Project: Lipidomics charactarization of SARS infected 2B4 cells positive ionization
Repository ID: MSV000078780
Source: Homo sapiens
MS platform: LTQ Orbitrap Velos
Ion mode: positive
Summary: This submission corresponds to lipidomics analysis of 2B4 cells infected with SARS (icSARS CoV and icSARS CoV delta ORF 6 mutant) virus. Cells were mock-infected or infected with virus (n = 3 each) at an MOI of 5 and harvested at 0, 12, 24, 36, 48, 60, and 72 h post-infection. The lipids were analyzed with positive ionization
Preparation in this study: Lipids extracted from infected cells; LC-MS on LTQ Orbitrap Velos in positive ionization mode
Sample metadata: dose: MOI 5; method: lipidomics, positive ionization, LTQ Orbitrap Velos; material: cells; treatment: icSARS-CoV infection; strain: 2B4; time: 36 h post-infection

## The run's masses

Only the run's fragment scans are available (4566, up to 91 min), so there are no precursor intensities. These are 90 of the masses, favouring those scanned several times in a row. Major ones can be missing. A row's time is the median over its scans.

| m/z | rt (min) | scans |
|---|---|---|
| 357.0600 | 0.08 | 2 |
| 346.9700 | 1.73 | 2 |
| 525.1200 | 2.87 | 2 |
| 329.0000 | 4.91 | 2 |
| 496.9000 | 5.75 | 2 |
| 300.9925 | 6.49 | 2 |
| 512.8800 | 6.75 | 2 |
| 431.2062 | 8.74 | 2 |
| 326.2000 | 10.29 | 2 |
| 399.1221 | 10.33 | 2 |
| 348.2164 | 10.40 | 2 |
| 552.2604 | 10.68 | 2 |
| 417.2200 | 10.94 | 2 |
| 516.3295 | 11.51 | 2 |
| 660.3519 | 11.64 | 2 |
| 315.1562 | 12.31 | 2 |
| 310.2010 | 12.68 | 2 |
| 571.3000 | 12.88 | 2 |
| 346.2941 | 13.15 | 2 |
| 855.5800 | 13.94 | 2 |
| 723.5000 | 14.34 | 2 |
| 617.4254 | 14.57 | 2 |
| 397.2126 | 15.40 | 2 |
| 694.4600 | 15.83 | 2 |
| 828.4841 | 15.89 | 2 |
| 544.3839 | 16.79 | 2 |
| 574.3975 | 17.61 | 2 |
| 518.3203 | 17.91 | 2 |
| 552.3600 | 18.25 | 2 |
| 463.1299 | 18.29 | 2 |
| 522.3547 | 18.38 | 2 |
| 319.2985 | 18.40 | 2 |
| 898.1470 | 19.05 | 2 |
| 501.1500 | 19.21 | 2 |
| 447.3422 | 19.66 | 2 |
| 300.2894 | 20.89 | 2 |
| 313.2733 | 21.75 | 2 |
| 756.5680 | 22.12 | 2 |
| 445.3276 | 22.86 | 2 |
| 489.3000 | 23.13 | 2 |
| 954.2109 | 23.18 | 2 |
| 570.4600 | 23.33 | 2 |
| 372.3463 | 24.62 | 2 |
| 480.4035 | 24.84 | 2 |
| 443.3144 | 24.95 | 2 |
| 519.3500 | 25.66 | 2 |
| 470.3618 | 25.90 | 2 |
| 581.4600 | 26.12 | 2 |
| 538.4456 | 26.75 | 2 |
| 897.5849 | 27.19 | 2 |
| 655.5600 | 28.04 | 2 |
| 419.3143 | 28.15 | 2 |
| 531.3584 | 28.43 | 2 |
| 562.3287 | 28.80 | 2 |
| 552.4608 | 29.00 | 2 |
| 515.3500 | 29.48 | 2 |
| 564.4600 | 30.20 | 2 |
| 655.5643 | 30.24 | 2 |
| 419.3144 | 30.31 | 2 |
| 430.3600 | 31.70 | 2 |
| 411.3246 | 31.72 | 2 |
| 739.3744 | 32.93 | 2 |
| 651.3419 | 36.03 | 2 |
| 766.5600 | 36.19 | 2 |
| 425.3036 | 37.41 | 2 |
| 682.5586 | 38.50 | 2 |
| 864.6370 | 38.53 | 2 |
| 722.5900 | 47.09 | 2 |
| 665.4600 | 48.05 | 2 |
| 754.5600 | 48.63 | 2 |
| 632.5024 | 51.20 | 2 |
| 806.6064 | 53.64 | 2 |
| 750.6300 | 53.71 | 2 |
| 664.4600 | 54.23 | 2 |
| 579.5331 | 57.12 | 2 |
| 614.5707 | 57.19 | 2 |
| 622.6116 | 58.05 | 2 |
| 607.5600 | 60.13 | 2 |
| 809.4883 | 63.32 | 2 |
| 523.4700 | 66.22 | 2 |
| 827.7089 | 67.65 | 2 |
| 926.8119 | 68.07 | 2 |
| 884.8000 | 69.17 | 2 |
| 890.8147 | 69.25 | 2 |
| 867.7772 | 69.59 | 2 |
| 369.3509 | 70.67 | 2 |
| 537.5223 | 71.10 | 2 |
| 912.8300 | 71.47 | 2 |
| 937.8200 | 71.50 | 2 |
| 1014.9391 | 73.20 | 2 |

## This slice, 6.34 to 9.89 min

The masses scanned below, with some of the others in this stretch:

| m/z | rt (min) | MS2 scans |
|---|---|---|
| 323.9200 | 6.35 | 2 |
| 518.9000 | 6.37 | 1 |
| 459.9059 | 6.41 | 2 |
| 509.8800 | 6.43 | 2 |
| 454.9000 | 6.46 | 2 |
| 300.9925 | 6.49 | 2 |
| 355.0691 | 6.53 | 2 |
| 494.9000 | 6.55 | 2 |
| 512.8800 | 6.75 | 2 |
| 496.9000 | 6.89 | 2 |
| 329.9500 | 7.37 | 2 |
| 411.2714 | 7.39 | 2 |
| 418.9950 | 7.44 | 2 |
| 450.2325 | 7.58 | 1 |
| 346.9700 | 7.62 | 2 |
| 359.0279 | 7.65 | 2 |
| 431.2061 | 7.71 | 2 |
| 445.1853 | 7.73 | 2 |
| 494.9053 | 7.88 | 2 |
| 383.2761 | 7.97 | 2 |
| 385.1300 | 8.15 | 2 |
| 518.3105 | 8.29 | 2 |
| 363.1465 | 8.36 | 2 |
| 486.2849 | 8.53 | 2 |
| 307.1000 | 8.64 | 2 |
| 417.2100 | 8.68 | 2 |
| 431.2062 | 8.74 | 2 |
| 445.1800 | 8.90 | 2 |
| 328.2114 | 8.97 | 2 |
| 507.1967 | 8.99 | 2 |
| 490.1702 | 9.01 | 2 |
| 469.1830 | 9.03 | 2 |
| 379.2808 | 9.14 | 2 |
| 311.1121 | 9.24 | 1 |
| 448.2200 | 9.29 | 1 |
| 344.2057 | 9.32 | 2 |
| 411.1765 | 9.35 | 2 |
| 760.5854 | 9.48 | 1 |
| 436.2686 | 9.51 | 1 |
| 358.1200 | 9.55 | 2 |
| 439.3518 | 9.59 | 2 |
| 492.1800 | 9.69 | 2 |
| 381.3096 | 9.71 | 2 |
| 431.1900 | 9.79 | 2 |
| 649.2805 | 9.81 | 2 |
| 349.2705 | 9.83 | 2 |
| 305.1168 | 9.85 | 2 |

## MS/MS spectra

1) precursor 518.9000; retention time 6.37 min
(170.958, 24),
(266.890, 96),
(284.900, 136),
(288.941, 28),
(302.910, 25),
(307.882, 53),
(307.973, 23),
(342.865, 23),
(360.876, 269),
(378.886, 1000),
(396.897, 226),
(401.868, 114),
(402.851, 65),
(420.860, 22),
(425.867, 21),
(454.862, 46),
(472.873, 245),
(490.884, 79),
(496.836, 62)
Reads as inorganic or metal-containing ion. Confidence 0.80.

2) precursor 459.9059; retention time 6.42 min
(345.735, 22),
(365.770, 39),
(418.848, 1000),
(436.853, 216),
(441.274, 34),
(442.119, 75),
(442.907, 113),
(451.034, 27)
Reads as inorganic or metal-containing ion. Confidence 0.80.

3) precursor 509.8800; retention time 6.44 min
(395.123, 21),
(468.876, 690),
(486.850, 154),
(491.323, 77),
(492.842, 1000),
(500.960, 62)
Reads as inorganic or metal-containing ion. This scan alone may not settle the call. Confidence 0.78.

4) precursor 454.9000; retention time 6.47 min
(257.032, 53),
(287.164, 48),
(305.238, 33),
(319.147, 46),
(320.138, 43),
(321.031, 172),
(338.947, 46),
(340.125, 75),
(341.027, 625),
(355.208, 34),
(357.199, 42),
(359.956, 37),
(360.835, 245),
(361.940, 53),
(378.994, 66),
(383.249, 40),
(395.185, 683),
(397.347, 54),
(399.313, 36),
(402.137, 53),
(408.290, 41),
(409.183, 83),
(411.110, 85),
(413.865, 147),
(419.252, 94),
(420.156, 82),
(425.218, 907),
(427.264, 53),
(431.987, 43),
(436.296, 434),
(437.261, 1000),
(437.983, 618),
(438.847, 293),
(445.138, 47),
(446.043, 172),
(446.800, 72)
Reads as inorganic or metal-containing ion. This scan alone may not settle the call. Confidence 0.77.

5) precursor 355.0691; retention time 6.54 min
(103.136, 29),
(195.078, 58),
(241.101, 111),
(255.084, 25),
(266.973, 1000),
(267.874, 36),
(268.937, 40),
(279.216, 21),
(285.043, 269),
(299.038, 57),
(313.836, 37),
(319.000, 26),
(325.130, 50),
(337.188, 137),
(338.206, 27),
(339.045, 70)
Reads as siloxane background ion. This scan alone may not settle the call. Confidence 0.93.

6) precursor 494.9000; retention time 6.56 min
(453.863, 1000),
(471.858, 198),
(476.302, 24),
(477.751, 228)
Reads as inorganic or metal-containing ion. This scan alone may not settle the call. Confidence 0.76.

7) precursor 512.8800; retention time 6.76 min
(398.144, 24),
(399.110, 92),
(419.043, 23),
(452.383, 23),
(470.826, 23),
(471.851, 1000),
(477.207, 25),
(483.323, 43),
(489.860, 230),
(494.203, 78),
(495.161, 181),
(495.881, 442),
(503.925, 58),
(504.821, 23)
Reads as inorganic or metal-containing ion. This scan alone may not settle the call. Confidence 0.78.

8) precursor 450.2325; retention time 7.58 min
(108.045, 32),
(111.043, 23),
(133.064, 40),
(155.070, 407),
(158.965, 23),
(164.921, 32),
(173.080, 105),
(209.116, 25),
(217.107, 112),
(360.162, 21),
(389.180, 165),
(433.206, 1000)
[M+NH4]+ of C20H32O10, probably 1,4,7,14,17,20-hexaoxacyclohexacosane-8,13,21,26-tetrone, O=C1CCCCC(=O)OCCOCCOC(=O)CCCCC(=O)OCCOCCO1. Confidence 0.73. Class: Carboxylic acids and derivatives.
Ranked candidates for C20H32O10 [M+NH4]+:
  1,4,7,14,17,20-hexaoxacyclohexacosane-8,13,21,26-tetrone, O=C1CCCCC(=O)OCCOCCOC(=O)CCCCC(=O)OCCOCCO1, p=0.73
  something else, p=0.27
Peak assignments:
  155.070 C8H11O3+
  173.080 C8H13O4+
  217.107 C10H17O5+
  389.180 C18H29O9+ loss of C2H7NO
  433.206 C20H33O10+ loss of NH3

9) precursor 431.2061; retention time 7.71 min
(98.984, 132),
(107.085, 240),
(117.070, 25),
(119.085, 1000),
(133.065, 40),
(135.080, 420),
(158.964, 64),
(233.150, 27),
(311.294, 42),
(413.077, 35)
Composition C24H31O7+; not identified further. Confidence 0.98.
Peak assignments:
  107.085 C8H11+
  119.085 C9H11+
  135.080 C9H11O+

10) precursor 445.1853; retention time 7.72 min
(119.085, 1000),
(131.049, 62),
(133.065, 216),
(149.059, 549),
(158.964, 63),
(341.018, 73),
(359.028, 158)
Likely formula C24H28O8 ([M+H]+, ion C24H29O8+). Confidence 0.91.
Peak assignments:
  119.085 C9H11+
  131.049 C9H7O+
  133.065 C9H9O+
  149.059 C9H9O2+

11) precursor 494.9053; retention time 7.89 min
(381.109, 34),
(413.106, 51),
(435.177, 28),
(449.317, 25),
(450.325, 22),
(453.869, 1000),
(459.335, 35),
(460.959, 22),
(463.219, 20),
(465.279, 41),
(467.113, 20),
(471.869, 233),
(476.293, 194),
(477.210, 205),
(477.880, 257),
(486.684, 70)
Reads as inorganic or metal-containing ion. This scan alone may not settle the call. Confidence 0.76.

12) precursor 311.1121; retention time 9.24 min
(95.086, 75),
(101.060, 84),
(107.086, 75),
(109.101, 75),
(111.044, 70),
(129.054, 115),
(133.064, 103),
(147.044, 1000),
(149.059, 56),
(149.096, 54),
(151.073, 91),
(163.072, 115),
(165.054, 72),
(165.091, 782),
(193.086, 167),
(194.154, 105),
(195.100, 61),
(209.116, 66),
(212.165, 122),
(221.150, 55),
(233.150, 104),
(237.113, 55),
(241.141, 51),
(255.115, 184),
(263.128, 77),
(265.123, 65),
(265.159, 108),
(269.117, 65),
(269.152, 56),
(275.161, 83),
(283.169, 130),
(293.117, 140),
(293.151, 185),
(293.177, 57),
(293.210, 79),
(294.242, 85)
Likely formula C15H18O7 ([M+H]+, ion C15H19O7+). Confidence 0.93.
Peak assignments:
  95.086 C7H11+
  101.060 C5H9O2+
  107.086 C8H11+
  109.101 C8H13+
  111.044 C6H7O2+
  129.054 C6H9O3+
  133.064 C9H9O+
  147.044 C9H7O2+
  149.059 C9H9O2+
  149.096 C10H13O+
  165.054 C9H9O3+
  165.091 C10H13O2+
  193.086 C11H13O3+
  209.116 C12H17O3+

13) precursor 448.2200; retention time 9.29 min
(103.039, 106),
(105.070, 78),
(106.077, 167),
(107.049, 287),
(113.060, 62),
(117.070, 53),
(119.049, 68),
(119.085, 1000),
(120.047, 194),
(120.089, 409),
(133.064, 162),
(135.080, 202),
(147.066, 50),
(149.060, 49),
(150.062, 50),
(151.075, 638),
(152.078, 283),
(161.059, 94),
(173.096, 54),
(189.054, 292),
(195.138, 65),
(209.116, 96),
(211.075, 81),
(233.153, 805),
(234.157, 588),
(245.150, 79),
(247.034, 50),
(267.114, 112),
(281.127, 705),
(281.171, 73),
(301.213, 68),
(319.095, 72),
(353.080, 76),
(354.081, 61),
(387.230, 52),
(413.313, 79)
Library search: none. Formula: undetermined. By mass alone: 135.080 C9H11O+, 119.085 C9H11+, 117.070 C9H9+, 113.060 C6H9O2+, 105.070 C8H9+, 103.039 C4H7O3+.

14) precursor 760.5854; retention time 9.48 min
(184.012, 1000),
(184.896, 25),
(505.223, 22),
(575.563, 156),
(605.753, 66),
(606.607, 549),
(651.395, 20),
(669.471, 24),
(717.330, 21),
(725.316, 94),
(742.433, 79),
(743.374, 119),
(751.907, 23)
Tentatively the lipid PC 34:1 (C42H83NO8P, [M]+). This scan alone may not settle the call. Confidence 0.57.

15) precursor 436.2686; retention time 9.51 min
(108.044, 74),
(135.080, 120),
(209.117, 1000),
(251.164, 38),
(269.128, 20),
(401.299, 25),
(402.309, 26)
Likely formula C24H34O6 ([M+NH4]+, ion C24H38NO6+). Confidence 0.98.
Ranked candidates for C24H34O6 [M+NH4]+:
  CC(C)OCC(O)COc1ccc(C(C)(C)c2ccc(OCC(O)CO)cc2)cc1, p=0.49
  something else, p=0.51
Peak assignments:
  135.080 C9H11O+
  209.117 C12H17O3+

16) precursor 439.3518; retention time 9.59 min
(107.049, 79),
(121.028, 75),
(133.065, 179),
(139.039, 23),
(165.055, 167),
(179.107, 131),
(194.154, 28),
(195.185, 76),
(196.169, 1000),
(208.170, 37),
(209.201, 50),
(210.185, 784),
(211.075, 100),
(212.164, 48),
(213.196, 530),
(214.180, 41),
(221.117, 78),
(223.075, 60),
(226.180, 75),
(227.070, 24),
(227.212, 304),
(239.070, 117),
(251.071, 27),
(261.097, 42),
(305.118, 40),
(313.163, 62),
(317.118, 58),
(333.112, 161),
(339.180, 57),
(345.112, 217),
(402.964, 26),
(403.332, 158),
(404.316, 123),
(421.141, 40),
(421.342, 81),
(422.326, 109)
Composition C25H47N2O4+; not identified further. Confidence 0.94.
Peak assignments:
  107.049 C7H7O+
  121.028 C7H5O2+
  133.065 C9H9O+
  165.055 C9H9O3+
  179.107 C11H15O2+
  195.185 C12H23N2+
  196.169 C12H22NO+
  209.201 C13H25N2+
  210.185 C13H24NO+
  212.164 C12H22NO2+
  213.196 C12H25N2O+
  214.180 C12H24NO2+
  221.117 C13H17O3+
  226.180 C13H24NO2+
  227.212 C13H27N2O+
  403.332 C25H43N2O2+ loss of 2 H2O
  404.316 C25H42NO3+ loss of H2O + NH3
  421.342 C25H45N2O3+ loss of H2O
  422.326 C25H44NO4+ loss of NH3

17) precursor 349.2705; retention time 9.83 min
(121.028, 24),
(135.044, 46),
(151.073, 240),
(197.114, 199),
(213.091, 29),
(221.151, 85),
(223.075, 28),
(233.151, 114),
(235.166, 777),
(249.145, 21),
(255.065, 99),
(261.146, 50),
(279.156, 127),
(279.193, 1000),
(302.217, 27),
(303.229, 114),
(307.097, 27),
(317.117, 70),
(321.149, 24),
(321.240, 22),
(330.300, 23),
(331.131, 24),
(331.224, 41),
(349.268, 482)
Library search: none. Candidate ion formulas, none certain: C20H38NaO3+, score 0.16. Precursor loses C2H6O to 303.229.

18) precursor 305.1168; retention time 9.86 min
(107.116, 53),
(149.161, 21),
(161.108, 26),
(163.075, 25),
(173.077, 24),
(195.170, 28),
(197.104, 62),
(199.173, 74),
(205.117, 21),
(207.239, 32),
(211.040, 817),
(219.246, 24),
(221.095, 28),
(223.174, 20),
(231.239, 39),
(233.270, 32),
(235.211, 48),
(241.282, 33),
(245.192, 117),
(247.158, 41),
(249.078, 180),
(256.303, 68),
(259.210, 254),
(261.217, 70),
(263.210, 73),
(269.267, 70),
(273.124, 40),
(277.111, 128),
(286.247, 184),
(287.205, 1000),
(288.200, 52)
Composition C20H17O3+; not identified further. This scan alone may not settle the call. Much of the strong signal is not assigned to this ion.

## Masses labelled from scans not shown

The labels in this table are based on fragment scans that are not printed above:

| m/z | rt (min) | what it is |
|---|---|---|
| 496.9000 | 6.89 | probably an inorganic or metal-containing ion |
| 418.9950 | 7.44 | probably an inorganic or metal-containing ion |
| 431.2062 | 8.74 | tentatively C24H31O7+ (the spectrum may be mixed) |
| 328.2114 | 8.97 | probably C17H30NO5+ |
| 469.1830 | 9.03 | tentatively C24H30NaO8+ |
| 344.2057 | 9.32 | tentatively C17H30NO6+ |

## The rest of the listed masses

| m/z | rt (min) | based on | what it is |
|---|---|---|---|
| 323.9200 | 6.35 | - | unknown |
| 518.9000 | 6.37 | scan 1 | probably an inorganic or metal-containing ion |
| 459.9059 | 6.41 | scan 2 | probably an inorganic or metal-containing ion |
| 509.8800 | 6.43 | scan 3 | probably an inorganic or metal-containing ion |
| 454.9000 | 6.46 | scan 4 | probably an inorganic or metal-containing ion |
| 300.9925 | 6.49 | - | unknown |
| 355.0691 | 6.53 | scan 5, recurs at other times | probably a siloxane background ion (perhaps background, or a peak's tail) |
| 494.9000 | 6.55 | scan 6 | probably an inorganic or metal-containing ion |
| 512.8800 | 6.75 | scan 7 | probably an inorganic or metal-containing ion |
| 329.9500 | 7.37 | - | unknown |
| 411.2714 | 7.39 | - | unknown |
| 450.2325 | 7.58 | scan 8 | likely 1,4,7,14,17,20-hexaoxacyclohexacosane-8,13,21,26-tetrone, C20H32O10 [M+NH4]+, usually a lab contaminant |
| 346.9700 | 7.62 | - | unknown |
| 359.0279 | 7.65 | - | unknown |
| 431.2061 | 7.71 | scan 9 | C24H31O7+ |
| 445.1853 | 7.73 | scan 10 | probably C24H28O8 [M+H]+ |
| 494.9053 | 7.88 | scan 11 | probably an inorganic or metal-containing ion |
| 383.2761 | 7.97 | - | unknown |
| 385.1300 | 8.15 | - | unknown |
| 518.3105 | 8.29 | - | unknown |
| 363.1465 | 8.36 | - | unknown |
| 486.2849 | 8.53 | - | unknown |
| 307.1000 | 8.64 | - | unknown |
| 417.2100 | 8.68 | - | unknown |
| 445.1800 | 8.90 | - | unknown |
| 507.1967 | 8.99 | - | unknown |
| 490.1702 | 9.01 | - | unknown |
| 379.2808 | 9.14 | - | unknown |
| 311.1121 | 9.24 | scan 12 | probably C15H18O7 [M+H]+ |
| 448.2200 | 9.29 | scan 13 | unknown |
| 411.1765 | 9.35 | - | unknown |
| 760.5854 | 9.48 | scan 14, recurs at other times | tentatively PC 34:1, C42H83NO8P [M]+ (perhaps background, or a peak's tail) |
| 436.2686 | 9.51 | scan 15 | probably C24H34O6 [M+NH4]+ |
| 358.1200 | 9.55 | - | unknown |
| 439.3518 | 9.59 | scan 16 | C25H47N2O4+ |
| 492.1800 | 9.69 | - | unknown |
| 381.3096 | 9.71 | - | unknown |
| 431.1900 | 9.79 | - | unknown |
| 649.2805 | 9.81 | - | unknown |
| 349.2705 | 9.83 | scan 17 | unknown |
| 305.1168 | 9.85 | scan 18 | probably C20H17O3+ (the spectrum may be mixed) |